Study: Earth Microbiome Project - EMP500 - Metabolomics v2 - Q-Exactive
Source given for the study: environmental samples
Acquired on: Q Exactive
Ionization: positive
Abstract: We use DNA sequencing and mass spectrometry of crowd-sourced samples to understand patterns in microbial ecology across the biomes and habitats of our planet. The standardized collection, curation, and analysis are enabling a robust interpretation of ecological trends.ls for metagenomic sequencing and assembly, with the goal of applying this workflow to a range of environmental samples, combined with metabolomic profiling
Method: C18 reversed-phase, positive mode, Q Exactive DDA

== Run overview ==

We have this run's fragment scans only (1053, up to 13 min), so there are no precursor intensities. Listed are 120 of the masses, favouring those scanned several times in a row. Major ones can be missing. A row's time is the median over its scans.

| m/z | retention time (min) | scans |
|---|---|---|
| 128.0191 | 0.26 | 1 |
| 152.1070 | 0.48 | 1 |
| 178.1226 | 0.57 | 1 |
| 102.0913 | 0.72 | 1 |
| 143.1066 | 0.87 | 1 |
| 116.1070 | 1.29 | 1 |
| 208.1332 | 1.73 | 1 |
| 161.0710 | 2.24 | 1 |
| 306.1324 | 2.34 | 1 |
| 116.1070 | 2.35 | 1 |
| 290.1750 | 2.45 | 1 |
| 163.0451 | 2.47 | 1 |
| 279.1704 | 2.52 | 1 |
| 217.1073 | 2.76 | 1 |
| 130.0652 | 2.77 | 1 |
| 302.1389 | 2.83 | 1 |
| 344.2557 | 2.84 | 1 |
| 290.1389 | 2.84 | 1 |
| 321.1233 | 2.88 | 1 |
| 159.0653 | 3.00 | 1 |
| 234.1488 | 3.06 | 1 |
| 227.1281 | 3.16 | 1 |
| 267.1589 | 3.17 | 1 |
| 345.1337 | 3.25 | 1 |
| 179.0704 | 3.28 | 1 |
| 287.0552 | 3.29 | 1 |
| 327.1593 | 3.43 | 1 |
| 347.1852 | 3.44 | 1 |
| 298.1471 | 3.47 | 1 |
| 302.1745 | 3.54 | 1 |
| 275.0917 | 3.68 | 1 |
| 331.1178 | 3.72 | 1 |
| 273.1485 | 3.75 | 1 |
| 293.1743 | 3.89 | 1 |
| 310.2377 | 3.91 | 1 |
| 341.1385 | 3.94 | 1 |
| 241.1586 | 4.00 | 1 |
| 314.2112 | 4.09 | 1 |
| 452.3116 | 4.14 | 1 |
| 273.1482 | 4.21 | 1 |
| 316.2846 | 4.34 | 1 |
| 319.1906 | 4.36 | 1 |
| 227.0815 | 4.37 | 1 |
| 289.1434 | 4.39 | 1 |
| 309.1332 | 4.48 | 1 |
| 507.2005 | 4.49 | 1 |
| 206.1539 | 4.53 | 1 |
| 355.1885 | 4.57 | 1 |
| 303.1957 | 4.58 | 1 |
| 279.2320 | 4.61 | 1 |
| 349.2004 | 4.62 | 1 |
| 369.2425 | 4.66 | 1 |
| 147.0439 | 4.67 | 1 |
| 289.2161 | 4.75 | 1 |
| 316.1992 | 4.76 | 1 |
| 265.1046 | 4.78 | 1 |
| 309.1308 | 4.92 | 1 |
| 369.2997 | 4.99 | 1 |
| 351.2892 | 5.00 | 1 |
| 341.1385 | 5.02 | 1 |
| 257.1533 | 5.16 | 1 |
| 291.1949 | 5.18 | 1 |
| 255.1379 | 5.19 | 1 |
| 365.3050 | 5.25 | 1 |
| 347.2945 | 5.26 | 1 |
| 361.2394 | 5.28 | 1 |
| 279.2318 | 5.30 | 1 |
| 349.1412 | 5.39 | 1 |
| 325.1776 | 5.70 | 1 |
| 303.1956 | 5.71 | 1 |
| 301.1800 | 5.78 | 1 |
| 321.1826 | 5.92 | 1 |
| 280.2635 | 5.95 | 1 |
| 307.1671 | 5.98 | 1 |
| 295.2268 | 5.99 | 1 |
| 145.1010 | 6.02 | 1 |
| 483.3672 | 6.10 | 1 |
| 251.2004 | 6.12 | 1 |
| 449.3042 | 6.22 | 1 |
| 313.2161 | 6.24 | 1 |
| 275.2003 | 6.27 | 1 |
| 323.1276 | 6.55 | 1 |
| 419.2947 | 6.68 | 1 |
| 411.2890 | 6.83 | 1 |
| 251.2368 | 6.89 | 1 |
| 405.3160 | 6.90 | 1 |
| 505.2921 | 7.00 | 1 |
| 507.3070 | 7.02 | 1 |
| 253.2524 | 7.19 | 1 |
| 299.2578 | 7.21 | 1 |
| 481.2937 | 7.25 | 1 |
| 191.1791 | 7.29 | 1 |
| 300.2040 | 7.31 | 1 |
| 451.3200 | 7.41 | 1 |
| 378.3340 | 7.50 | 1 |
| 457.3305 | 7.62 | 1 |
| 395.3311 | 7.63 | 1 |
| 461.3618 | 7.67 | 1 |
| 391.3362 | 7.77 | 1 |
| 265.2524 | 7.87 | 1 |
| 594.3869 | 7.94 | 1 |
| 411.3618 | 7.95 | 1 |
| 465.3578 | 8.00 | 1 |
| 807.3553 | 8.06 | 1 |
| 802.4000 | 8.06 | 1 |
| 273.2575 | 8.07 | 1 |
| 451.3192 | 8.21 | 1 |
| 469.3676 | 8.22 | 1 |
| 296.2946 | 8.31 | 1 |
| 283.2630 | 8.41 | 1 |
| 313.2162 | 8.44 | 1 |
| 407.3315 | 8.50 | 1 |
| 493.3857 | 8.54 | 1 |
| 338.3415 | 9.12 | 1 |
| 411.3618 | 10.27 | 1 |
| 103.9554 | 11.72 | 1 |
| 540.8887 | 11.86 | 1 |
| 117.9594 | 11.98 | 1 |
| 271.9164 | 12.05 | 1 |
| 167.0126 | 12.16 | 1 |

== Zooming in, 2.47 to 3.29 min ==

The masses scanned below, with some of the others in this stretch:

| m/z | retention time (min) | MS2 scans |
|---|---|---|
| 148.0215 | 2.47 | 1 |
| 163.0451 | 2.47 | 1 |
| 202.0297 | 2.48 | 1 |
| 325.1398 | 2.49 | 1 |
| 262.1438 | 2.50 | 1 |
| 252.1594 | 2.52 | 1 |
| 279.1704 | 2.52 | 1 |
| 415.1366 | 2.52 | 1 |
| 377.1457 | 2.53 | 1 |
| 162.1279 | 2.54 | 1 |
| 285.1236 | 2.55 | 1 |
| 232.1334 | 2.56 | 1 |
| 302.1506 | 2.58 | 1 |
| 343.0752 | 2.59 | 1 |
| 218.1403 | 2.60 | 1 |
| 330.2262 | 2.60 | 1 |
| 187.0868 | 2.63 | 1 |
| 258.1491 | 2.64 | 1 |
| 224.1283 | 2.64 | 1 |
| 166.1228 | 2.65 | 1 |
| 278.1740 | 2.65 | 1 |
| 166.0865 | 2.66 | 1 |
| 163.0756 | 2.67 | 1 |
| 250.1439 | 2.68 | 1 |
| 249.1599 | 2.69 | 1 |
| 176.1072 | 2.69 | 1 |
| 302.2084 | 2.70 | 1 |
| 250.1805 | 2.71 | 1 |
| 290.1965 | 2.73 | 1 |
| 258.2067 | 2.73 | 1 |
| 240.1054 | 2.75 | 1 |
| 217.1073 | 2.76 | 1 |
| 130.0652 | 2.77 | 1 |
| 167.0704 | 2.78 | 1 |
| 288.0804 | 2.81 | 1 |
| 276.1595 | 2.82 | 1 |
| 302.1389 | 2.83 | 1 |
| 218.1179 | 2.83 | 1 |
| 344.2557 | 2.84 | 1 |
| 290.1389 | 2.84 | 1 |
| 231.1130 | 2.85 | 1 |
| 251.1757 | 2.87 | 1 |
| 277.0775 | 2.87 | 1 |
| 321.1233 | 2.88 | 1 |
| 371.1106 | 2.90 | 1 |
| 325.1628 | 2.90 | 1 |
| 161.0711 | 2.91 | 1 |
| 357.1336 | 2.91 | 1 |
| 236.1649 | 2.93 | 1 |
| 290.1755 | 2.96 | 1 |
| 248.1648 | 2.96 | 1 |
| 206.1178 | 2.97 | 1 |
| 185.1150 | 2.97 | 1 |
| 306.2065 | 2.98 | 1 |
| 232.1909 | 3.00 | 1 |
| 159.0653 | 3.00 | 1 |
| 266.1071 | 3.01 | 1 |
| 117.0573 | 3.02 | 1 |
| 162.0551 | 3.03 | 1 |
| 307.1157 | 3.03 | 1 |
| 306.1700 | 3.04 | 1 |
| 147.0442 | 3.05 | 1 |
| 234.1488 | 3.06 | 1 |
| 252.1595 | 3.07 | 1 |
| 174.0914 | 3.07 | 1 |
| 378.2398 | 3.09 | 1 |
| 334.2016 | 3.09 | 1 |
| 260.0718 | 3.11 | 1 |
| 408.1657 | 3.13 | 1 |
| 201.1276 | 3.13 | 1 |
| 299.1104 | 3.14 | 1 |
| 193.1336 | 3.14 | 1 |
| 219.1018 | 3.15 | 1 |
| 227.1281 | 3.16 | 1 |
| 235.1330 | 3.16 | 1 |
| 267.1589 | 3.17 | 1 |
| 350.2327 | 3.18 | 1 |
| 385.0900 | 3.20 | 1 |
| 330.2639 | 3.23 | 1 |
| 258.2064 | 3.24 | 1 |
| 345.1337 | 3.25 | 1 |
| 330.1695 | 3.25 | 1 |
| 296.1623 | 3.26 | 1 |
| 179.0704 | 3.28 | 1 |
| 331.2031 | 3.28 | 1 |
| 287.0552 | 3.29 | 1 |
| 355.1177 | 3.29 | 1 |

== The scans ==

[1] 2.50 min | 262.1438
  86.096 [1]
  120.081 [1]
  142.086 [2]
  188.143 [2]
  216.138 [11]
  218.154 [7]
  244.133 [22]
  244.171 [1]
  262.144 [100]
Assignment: C15H20NO3+; most likely C15H19NO3 as [M+H]+. No structure assigned. Estimated probability 0.71.
Peak assignments: 86.096 C5H12N+ | 120.081 C8H10N+ | 142.086 C7H12NO2+ | 188.143 C13H18N+ | 216.138 C14H18NO+ | 218.154 C14H20NO+ | 244.133 C15H18NO2+ | 262.144 C15H20NO3+ precursor

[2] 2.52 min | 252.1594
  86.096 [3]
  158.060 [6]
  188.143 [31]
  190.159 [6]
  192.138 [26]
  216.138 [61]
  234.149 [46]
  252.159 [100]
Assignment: C14H22NO3+; most likely C14H21NO3 as [M+H]+. No structure assigned. Estimated probability 0.96.
Peak assignments: 86.096 C5H12N+ | 188.143 C13H18N+ | 190.159 C13H20N+ | 192.138 C12H18NO+ | 216.138 C14H18NO+ | 234.149 C14H20NO2+ | 252.159 C14H22NO3+ precursor

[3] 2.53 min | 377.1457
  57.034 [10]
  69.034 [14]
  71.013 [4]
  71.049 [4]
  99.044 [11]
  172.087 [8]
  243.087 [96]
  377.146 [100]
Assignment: Level 2: Riboflavin | C17H20N4O6 | [M+H]+ | Cc1cc2nc3c(=O)[nH]c(=O)nc-3n(CC(O)C(O)C(O)CO)c2cc1C. Compound class: Organoheterocyclic compounds / Pteridines and derivatives.
Peak assignments: 57.034 C3H5O+ | 69.034 C4H5O+ | 71.013 C3H3O2+ | 71.049 C4H7O+ | 99.044 C5H7O2+ | 172.087 C10H10N3+ | 243.087 C12H11N4O2+ | 377.146 C17H21N4O6+ precursor

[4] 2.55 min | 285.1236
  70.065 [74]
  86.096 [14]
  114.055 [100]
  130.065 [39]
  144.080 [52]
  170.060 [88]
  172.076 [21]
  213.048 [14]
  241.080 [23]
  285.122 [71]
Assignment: Composition C16H17N2O3+; not identified further. Estimated probability 0.99. Class: Carboxylic acids and derivatives.
Peak assignments: 70.065 C4H8N+ | 114.055 C5H8NO2+ | 130.065 C9H8N+ | 144.080 C10H10N+ | 170.060 C11H8NO+ | 172.076 C11H10NO+ | 285.122 C16H17N2O3+ precursor
Chance of each structure for C16H18N2O4 [M+H-H2O]+: 0.13 O=C(O)C1CCCN1C(=O)C(O)Cc1c[nH]c2ccccc12 (in silico) | 0.87 other

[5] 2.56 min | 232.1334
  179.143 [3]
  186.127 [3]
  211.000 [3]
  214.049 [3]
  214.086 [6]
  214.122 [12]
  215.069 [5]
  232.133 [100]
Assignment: Tentative composition C14H18NO2+.

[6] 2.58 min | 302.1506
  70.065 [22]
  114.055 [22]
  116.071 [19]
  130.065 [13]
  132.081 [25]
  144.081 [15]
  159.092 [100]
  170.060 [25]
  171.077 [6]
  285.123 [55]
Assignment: Tentative: trp-pro (C16H19N3O3, [M+H]+), NC(Cc1c[nH]c2ccccc12)C(=O)N1CCCC1C(=O)O, or a close isomer.
Peak assignments: 132.081 C9H10N+ | 144.081 C10H10N+ | 159.092 C10H11N2+ | 170.060 C11H8NO+ | 285.123 C16H17N2O3+

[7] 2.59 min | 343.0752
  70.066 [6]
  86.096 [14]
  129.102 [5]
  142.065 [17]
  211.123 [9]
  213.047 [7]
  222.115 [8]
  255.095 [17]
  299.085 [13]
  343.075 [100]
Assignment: Neutral losses: CO2 to 299.085. Tentative formulas, best first: C17H15N2O4S+, score 0.51; C11H16N2NaO9+, score 0.13. Top candidate: [M+H]+ of C17H14N2O4S. Under C17H15N2O4S+: fragments: 299.085 C16H15N2O2S+, 255.095 C15H15N2S+, 213.047 C12H9N2S+, 211.123 C14H15N2+, 142.065 C10H8N+, 70.066 C4H8N+. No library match.

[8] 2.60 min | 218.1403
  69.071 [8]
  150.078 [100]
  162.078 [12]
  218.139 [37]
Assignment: C11H16N5+; most likely C11H15N5 as [M+H]+. No structure assigned. Estimated probability 0.99.
Peak assignments: 150.078 C6H8N5+ | 162.078 C7H8N5+ | 218.139 C11H16N5+ precursor
Chance of each structure for C11H15N5 [M+H]+: 0.38 9-methyl-N-(3-methylbut-2-enyl)purin-6-amine, CC(C)=CCNc1ncnc2c1ncn2C | 0.17 CC(C)=CCNc1ncnc2c1cnn2C | 0.04 N-methyl-N-(3-methylbut-2-enyl)-7H-purin-6-amine, CC(C)=CCN(C)c1ncnc2nc[nH]c12 | 0.03 7-methyl-N-(3-methylbut-2-enyl)purin-6-amine, CC(C)=CCNc1ncnc2ncn(C)c12 | 0.38 other

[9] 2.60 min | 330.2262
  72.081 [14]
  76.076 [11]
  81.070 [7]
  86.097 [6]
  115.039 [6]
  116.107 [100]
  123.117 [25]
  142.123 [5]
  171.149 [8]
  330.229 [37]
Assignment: C17H32NO5+; most likely C17H31NO5 as [M+H]+. No structure assigned. Estimated probability 0.95. Class: Fatty Acyls.
Peak assignments: 72.081 C4H10N+ | 76.076 C3H10NO+ | 81.070 C6H9+ | 86.097 C5H12N+ | 115.039 C5H7O3+ | 116.107 C6H14NO+ | 123.117 C9H15+ | 142.123 C8H16NO+ | 330.229 C17H32NO5+ precursor
Chance of each structure for C17H31NO5 [M+H]+: 0.09 COCCN1C(C)(C)CC(OC(=O)CCCC(=O)O)CC1(C)C (in silico) | 0.06 COCCN1C(C)(C)CC(OC(=O)CCC(=O)OC)CC1(C)C (in silico) | 0.85 other

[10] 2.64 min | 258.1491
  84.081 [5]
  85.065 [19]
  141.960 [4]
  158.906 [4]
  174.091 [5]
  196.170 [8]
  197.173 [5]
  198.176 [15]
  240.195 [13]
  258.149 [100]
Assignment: By mass alone: 85.065 C5H9O+, 84.081 C5H10N+. No formula scored well. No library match.

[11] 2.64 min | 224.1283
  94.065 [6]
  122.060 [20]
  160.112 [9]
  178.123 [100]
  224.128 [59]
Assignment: Composition C12H18NO3+; not identified further. Estimated probability 1.00.
Peak assignments: 94.065 C6H8N+ | 122.060 C7H8NO+ | 160.112 C11H14N+ | 178.123 C11H16NO+ | 224.128 C12H18NO3+ precursor

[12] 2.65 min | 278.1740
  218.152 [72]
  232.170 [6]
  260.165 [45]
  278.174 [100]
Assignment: Neutral losses: H2O to 260.165, C2H4O2 to 218.152. No formula scored well. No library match.

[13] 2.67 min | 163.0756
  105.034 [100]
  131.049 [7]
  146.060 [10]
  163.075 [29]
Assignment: Composition C10H11O2+; not identified further. Estimated probability 1.00.
Peak assignments: 105.034 C7H5O+ | 131.049 C9H7O+ | 163.075 C10H11O2+ precursor
Chance of each structure for C10H10O2 [M+H]+: 0.29 Allyl benzoate, C=CCOC(=O)c1ccccc1 | 0.05 Benzoylacetone, CC(=O)CC(=O)c1ccccc1 | 0.66 other

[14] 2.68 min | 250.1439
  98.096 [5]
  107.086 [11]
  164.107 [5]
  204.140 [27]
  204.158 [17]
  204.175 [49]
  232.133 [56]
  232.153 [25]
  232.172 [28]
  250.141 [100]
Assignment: Neutral losses: H2O to 232.133. By mass alone: 164.107 C10H14NO+, 107.086 C8H11+, 98.096 C6H12N+. No formula scored well. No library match.

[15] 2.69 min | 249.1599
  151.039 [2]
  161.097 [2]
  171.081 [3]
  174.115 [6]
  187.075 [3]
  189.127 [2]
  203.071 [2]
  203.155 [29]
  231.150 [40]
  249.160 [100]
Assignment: C14H21N2O2+; most likely C14H20N2O2 as [M+H]+. No structure assigned. Estimated probability 0.80.
Peak assignments: 161.097 C11H13O+ | 171.081 C12H11O+ | 174.115 C11H14N2+• | 189.127 C13H17O+ | 203.155 C13H19N2+ | 231.150 C14H19N2O+ | 249.160 C14H21N2O2+ precursor

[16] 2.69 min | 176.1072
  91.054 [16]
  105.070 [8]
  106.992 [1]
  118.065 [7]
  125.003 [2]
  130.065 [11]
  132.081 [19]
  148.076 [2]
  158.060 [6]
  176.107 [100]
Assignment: Composition C11H14NO+; not identified further. Estimated probability 0.98.
Peak assignments: 91.054 C7H7+ | 105.070 C8H9+ | 118.065 C8H8N+ | 130.065 C9H8N+ | 132.081 C9H10N+ | 148.076 C9H10NO+ | 176.107 C11H14NO+ precursor

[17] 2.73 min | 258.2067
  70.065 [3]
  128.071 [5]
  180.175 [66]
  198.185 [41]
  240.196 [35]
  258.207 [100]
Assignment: Composition C14H28NO3+; not identified further. Estimated probability 1.00. Class: Carboxylic acids and derivatives.
Peak assignments: 70.065 C4H8N+ | 128.071 C6H10NO2+ | 180.175 C12H22N+ | 198.185 C12H24NO+ | 240.196 C14H26NO2+ | 258.207 C14H28NO3+ precursor

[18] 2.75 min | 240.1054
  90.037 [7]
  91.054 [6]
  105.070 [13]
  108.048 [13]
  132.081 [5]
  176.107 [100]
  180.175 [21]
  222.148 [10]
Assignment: Tentative composition C12H18NO2S+. Another ion of the same compound would help confirm this. Estimated probability 0.55.
Peak assignments: 91.054 C7H7+ | 105.070 C8H9+ | 176.107 C11H14NO+

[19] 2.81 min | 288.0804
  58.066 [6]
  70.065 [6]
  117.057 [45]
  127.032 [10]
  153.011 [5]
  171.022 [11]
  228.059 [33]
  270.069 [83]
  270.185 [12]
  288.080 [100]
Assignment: C14H14N3O2S+; most likely C14H13N3O2S as [M+H]+. No structure assigned. Estimated probability 0.98.
Peak assignments: 58.066 C3H8N+ | 70.065 C4H8N+ | 117.057 C8H7N+• | 127.032 C5H7N2S+ | 153.011 C6H5N2OS+ | 171.022 C6H7N2O2S+ | 228.059 C12H10N3S+ | 270.069 C14H12N3OS+ | 288.080 C14H14N3O2S+ precursor

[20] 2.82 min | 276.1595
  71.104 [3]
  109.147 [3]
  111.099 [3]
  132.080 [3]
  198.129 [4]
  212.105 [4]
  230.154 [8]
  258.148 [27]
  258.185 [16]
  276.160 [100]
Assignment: Composition C16H22NO3+; not identified further. Estimated probability 0.97.
Peak assignments: 132.080 C9H10N+ | 230.154 C15H20NO+ | 258.148 C16H20NO2+ | 276.160 C16H22NO3+ precursor
Chance of each structure for C16H21NO3 [M+H]+: 0.17 Annotine, CC12CC34C5CCCN3CC=CC4(O)C1CC5OC2=O | 0.83 other

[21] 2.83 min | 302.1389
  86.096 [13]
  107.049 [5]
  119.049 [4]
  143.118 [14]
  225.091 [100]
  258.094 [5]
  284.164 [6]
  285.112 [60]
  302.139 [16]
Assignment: Composition C17H20NO4+; not identified further. Estimated probability 0.98.
Peak assignments: 107.049 C7H7O+ | 119.049 C8H7O+ | 225.091 C15H13O2+ | 285.112 C17H17O4+ | 302.139 C17H20NO4+ precursor

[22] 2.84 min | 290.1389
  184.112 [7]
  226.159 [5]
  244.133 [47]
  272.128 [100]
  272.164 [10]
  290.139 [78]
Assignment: C16H20NO4+; most likely C16H19NO4 as [M+H]+. No structure assigned. Estimated probability 0.88.
Peak assignments: 184.112 C13H14N+ | 244.133 C15H18NO2+ | 272.128 C16H18NO3+ | 290.139 C16H20NO4+ precursor
Chance of each structure for C16H19NO4 [M+H]+: 0.06 CC12CC34C5CCCN3C(=O)C=CC4(O)C1CC5OC2=O | 0.04 CCCCC1(O)C(=O)N(C)c2ccccc2C1=CC(=O)O | 0.04 2-(1-butylindol-3-yl)butanedioic acid, CCCCn1cc(C(CC(=O)O)C(=O)O)c2ccccc21 | 0.86 other

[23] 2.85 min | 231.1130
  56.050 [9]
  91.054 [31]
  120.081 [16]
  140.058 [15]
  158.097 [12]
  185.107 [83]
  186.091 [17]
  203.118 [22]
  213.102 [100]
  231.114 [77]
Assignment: Composition C13H15N2O2+; not identified further. Estimated probability 1.00.
Peak assignments: 56.050 C3H6N+ | 91.054 C7H7+ | 120.081 C8H10N+ | 140.058 C6H8N2O2+• | 158.097 C11H12N+ | 185.107 C12H13N2+ | 186.091 C12H12NO+ | 203.118 C12H15N2O+ | 213.102 C13H13N2O+ | 231.114 C13H15N2O2+ precursor

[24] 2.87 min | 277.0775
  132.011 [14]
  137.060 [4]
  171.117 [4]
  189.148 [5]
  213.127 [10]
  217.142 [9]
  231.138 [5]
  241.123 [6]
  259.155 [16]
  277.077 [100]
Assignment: No formula scored well. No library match.

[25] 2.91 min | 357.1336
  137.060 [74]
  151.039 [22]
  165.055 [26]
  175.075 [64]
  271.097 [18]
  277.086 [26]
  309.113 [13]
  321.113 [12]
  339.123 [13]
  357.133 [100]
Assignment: Composition C20H21O6+; not identified further. Estimated probability 1.00.
Peak assignments: 137.060 C8H9O2+ | 151.039 C8H7O3+ | 165.055 C9H9O3+ | 175.075 C11H11O2+ | 271.097 C16H15O4+ | 277.086 C18H13O3+ | 309.113 C19H17O4+ | 339.123 C20H19O5+ | 357.133 C20H21O6+ precursor

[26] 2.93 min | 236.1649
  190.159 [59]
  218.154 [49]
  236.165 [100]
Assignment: C14H22NO2+; most likely C14H21NO2 as [M+H]+. No structure assigned. Estimated probability 0.99.
Peak assignments: 190.159 C13H20N+ | 218.154 C14H20NO+ | 236.165 C14H22NO2+ precursor

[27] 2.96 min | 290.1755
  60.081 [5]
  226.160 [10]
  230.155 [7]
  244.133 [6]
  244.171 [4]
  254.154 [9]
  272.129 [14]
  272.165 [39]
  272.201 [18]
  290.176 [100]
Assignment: Tentative composition C17H24NO3+. Estimated probability 0.81.
Peak assignments: 60.081 C3H10N+ | 226.160 C16H20N+ | 230.155 C15H20NO+ | 244.133 C15H18NO2+ | 254.154 C17H20NO+ | 272.165 C17H22NO2+ | 290.176 C17H24NO3+ precursor

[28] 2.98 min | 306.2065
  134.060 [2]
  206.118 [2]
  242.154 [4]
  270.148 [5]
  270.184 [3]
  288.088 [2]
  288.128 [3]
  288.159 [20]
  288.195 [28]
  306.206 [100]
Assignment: C18H28NO3+; most likely C18H27NO3 as [M+H]+. No structure assigned. Estimated probability 0.83.
Peak assignments: 134.060 C8H8NO+ | 206.118 C12H16NO2+ | 242.154 C16H20NO+ | 288.195 C18H26NO2+ | 306.206 C18H28NO3+ precursor
Chance of each structure for C18H27NO3 [M+H]+: 0.10 Preubetain E, CN1C(CCCCCC(=O)O)CC(O)C1Cc1ccccc1 | 0.03 CCCCCC(O)C=CCNC(Cc1ccccc1)C(=O)O | 0.03 CC(CCC(=O)O)C1CCC2C3CCC(=O)NC3=CCC12C | 0.84 other

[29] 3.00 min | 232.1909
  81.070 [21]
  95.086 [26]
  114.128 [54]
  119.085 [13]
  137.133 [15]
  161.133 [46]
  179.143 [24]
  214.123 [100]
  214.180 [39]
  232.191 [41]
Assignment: Composition C12H26NO3+; not identified further. Estimated probability 0.97.
Peak assignments: 81.070 C6H9+ | 95.086 C7H11+ | 114.128 C7H16N+ | 119.085 C9H11+ | 137.133 C10H17+ | 161.133 C12H17+ | 179.143 C12H19O+ | 214.180 C12H24NO2+ | 232.191 C12H26NO3+ precursor

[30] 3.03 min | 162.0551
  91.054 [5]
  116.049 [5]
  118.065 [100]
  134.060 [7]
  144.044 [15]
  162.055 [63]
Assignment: Level 2: Indole-3-carboxylic acid | C9H7NO2 | [M+H]+ | O=C(O)c1c[nH]c2ccccc12. Belongs to Organoheterocyclic compounds / Indoles and derivatives.
Peak assignments: 91.054 C7H7+ | 116.049 C8H6N+ | 118.065 C8H8N+ | 134.060 C8H8NO+ | 144.044 C9H6NO+ | 162.055 C9H8NO2+ precursor

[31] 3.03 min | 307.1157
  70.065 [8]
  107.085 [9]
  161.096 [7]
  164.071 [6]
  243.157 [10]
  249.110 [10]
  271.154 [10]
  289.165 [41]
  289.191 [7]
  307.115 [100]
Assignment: By mass alone: 161.096 C11H13O+, 107.085 C8H11+, 70.065 C4H8N+. No formula scored well. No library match.

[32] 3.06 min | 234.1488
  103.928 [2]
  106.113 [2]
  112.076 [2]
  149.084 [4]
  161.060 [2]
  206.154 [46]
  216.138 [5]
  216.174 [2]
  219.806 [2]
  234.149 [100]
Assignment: Composition C14H20NO2+; not identified further. Estimated probability 0.96.
Peak assignments: 112.076 C6H10NO+ | 161.060 C10H9O2+ | 206.154 C13H20NO+ | 216.138 C14H18NO+ | 234.149 C14H20NO2+ precursor

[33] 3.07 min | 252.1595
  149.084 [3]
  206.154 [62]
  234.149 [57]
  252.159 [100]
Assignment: C14H22NO3+; most likely C14H21NO3 as [M+H]+. No structure assigned. Estimated probability 0.93.
Peak assignments: 206.154 C13H20NO+ | 234.149 C14H20NO2+ | 252.159 C14H22NO3+ precursor
Chance of each structure for C14H21NO3 [M+H]+: 0.10 CC(C)CC(NCCc1ccc(O)cc1)C(=O)O | 0.06 8-(5-hydroxy-6-methyl-2-pyridinyl)octanoic acid, Cc1nc(CCCCCCCC(=O)O)ccc1O | 0.05 2-[(2-hydroxy-2-phenylethyl)amino]-4-methylpentanoic acid, CC(C)CC(NCC(O)c1ccccc1)C(=O)O | 0.79 other

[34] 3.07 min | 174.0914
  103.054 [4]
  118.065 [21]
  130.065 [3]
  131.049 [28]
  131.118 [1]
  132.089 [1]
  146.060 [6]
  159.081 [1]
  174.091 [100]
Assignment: [M+H-H2O]+ of C11H13NO2; best candidate, uncertain: 2-aminoethyl 3-phenylprop-2-enoate, NCCOC(=O)C=Cc1ccccc1. Estimated probability 0.58.
Peak assignments: 103.054 C8H7+ | 118.065 C8H8N+ | 130.065 C9H8N+ | 131.049 C9H7O+ | 146.060 C9H8NO+ | 174.091 C11H12NO+ precursor
Chance of each structure for C11H13NO2 [M+H-H2O]+: 0.58 2-aminoethyl 3-phenylprop-2-enoate, NCCOC(=O)C=Cc1ccccc1 | 0.15 Idrocilamide, O=C(C=Cc1ccccc1)NCCO | 0.27 other

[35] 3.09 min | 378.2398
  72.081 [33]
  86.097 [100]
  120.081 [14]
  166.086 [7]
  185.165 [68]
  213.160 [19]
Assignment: C20H32N3O4+; most likely C20H31N3O4 as [M+H]+. No structure assigned. Estimated probability 1.00. Class: Polypeptides.
Peak assignments: 72.081 C4H10N+ | 86.097 C5H12N+ | 120.081 C8H10N+ | 166.086 C9H12NO2+ | 185.165 C10H21N2O+ | 213.160 C11H21N2O2+
Chance of each structure for C20H31N3O4 [M+H]+: 0.44 Ile-Val-Phe, CCC(C)C(N)C(=O)NC(C(=O)NC(Cc1ccccc1)C(=O)O)C(C)C | 0.04 Leu-Val-Phe, CC(C)CC(N)C(=O)NC(C(=O)NC(Cc1ccccc1)C(=O)O)C(C)C | 0.03 Val-Ile-Phe, CCC(C)C(NC(=O)C(N)C(C)C)C(=O)NC(Cc1ccccc1)C(=O)O | 0.49 other

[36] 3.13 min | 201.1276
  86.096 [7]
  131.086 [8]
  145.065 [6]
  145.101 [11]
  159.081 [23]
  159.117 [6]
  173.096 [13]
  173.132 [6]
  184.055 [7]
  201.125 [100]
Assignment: Neutral losses: CO to 173.132, C2H4 to 173.096, C3H6 to 159.081, C4H8 to 145.065. By mass alone: 173.096 C12H13O+. No formula scored well. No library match.

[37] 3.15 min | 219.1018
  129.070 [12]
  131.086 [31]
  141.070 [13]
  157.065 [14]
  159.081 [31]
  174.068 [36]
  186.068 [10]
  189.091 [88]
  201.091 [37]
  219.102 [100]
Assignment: Composition C13H15O3+; not identified further. Estimated probability 1.00.
Peak assignments: 129.070 C10H9+ | 141.070 C11H9+ | 157.065 C11H9O+ | 159.081 C11H11O+ | 174.068 C11H10O2+• | 186.068 C12H10O2+• | 189.091 C12H13O2+ | 201.091 C13H13O2+ | 219.102 C13H15O3+ precursor

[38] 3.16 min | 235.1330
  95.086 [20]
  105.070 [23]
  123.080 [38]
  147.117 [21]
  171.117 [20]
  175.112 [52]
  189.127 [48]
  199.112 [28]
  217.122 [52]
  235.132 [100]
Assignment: Ion C14H19O3+; neutral C14H18O3, RDBE 6; structure open.
Peak assignments: 95.086 C7H11+ | 105.070 C8H9+ | 123.080 C8H11O+ | 171.117 C13H15+ | 175.112 C12H15O+ | 189.127 C13H17O+ | 199.112 C14H15O+ | 217.122 C14H17O2+ | 235.132 C14H19O3+ precursor

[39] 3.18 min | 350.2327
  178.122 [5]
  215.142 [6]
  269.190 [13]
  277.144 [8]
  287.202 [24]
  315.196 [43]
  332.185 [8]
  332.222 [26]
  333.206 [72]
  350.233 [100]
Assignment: Composition C20H32NO4+; not identified further. Estimated probability 1.00.
Peak assignments: 178.122 C11H16NO+ | 215.142 C15H19O+ | 269.190 C19H25O+ | 277.144 C16H21O4+ | 315.196 C20H27O3+ | 332.222 C20H30NO3+ | 333.206 C20H29O4+ | 350.233 C20H32NO4+ precursor

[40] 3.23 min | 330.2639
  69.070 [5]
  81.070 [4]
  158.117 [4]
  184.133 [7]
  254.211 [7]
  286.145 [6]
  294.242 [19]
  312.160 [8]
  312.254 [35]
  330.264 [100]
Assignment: Composition C18H36NO4+; not identified further. Estimated probability 0.96.
Peak assignments: 69.070 C5H9+ | 81.070 C6H9+ | 158.117 C8H16NO2+ | 184.133 C10H18NO2+ | 254.211 C15H28NO2+ | 294.242 C18H32NO2+ | 312.254 C18H34NO3+ | 330.264 C18H36NO4+ precursor

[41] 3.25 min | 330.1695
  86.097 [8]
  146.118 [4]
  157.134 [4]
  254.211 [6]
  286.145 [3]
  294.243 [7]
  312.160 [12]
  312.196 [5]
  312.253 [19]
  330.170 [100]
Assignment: Neutral losses: H2O to 312.160. By mass alone: 157.134 C8H17N2O+, 86.097 C5H12N+. No formula scored well. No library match.

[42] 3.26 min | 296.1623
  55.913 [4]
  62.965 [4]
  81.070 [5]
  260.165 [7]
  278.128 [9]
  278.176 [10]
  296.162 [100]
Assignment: Tentative composition C14H27KNO3+. Another ion of the same compound would help confirm this.

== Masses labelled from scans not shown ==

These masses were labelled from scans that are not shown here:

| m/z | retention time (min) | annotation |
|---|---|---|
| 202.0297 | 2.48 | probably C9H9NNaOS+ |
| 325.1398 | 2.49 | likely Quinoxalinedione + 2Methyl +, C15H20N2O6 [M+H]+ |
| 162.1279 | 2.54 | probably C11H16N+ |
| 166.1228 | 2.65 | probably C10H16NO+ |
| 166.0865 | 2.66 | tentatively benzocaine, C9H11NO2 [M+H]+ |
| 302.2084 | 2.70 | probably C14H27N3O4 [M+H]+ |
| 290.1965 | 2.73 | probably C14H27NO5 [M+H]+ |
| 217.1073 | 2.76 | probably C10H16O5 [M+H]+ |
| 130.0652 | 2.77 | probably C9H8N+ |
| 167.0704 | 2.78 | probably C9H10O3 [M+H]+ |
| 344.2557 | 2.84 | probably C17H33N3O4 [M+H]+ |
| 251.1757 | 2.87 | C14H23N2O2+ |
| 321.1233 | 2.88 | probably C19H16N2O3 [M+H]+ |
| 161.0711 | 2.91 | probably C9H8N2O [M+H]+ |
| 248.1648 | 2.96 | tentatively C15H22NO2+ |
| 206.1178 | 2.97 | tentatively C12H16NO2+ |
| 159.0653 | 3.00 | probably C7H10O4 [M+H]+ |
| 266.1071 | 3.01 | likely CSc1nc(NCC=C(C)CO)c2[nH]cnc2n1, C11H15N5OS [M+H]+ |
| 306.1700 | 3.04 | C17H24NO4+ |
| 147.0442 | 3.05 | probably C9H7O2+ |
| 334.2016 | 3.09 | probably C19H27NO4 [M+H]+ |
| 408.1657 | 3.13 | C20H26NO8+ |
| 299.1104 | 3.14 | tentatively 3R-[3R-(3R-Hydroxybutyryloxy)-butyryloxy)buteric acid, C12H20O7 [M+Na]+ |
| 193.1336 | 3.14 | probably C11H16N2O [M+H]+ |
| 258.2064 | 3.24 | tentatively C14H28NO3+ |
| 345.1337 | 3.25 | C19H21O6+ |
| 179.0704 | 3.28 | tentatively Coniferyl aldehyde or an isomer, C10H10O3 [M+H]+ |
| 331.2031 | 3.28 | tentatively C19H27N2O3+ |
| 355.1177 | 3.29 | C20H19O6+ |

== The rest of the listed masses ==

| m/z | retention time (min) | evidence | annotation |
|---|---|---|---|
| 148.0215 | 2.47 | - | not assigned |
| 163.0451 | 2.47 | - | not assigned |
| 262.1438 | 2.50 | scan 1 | probably C15H19NO3 [M+H]+ |
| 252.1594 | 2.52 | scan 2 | probably C14H21NO3 [M+H]+ |
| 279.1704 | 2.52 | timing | probably [M+NH4]+ of the molecule that gives 262.1438 (C15H19NO3) |
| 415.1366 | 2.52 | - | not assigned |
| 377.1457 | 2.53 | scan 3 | putatively Riboflavin, C17H20N4O6 [M+H]+ |
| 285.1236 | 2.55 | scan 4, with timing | probably [M+H-NH3]+ of the molecule that gives 302.1506 (tentatively trp-pro or an isomer) |
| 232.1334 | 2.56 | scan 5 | tentatively C14H18NO2+ |
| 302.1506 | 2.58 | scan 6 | tentatively trp-pro or an isomer, C16H19N3O3 [M+H]+ |
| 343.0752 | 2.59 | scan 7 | not assigned |
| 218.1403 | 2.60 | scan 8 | probably C11H15N5 [M+H]+ |
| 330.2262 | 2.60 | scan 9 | probably C17H31NO5 [M+H]+ |
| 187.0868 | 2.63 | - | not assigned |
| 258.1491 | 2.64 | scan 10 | not assigned |
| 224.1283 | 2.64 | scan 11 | C12H18NO3+ |
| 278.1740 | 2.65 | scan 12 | not assigned |
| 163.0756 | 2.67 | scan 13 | C10H11O2+ |
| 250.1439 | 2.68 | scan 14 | not assigned |
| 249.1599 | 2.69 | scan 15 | probably C14H20N2O2 [M+H]+ |
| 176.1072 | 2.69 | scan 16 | C11H14NO+ |
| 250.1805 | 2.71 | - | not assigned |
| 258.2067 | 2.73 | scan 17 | C14H28NO3+ |
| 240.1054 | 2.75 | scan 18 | tentatively C12H18NO2S+ |
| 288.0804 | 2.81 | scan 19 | probably C14H13N3O2S [M+H]+ |
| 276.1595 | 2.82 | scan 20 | C16H22NO3+ |
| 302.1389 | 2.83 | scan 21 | C17H20NO4+ |
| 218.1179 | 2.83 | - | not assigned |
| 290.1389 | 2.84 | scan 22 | probably C16H19NO4 [M+H]+ |
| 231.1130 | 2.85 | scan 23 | C13H15N2O2+ |
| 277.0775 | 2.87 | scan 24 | not assigned |
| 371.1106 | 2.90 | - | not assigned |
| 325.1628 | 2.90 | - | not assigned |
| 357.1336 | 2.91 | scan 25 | C20H21O6+ |
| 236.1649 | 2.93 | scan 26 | probably C14H21NO2 [M+H]+ |
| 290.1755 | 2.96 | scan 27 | tentatively C17H24NO3+ |
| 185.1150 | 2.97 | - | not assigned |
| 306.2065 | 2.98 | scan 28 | probably C18H27NO3 [M+H]+ |
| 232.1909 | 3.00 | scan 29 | C12H26NO3+ |
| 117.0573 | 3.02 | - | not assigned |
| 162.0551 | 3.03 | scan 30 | putatively Indole-3-carboxylic acid, C9H7NO2 [M+H]+ |
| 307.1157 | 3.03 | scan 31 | not assigned |
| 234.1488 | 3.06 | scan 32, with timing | probably [M+H-H2O]+ of the molecule that gives 252.1595 (C14H21NO3) |
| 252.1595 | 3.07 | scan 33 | probably C14H21NO3 [M+H]+ |
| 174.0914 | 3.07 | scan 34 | tentatively 2-aminoethyl 3-phenylprop-2-enoate, C11H13NO2 [M+H-H2O]+ |
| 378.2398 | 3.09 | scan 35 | probably C20H31N3O4 [M+H]+ |
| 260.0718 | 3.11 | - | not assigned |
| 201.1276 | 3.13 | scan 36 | not assigned |
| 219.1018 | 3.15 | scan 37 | C13H15O3+ |
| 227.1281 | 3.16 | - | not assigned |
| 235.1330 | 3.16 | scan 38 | C14H19O3+ |
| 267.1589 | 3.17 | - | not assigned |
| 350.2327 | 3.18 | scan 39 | C20H32NO4+ |
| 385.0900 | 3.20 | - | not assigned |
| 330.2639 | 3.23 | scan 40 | C18H36NO4+ |
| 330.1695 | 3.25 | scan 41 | not assigned |
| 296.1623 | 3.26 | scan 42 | tentatively C14H27KNO3+ |
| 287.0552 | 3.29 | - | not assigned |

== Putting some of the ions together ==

- At 2.50 min, 2 masses probably come from one molecule, C15H19NO3: 262.1438 [M+H]+ and 279.1704 [M+NH4]+.
- At 2.58 min, 2 masses probably come from one molecule, tentatively trp-pro or an isomer (C16H19N3O3): 302.1506 [M+H]+ and 285.1236 [M+H-NH3]+.
- At 3.07 min, 2 masses probably come from one molecule, C14H21NO3: 252.1595 [M+H]+ and 234.1488 [M+H-H2O]+.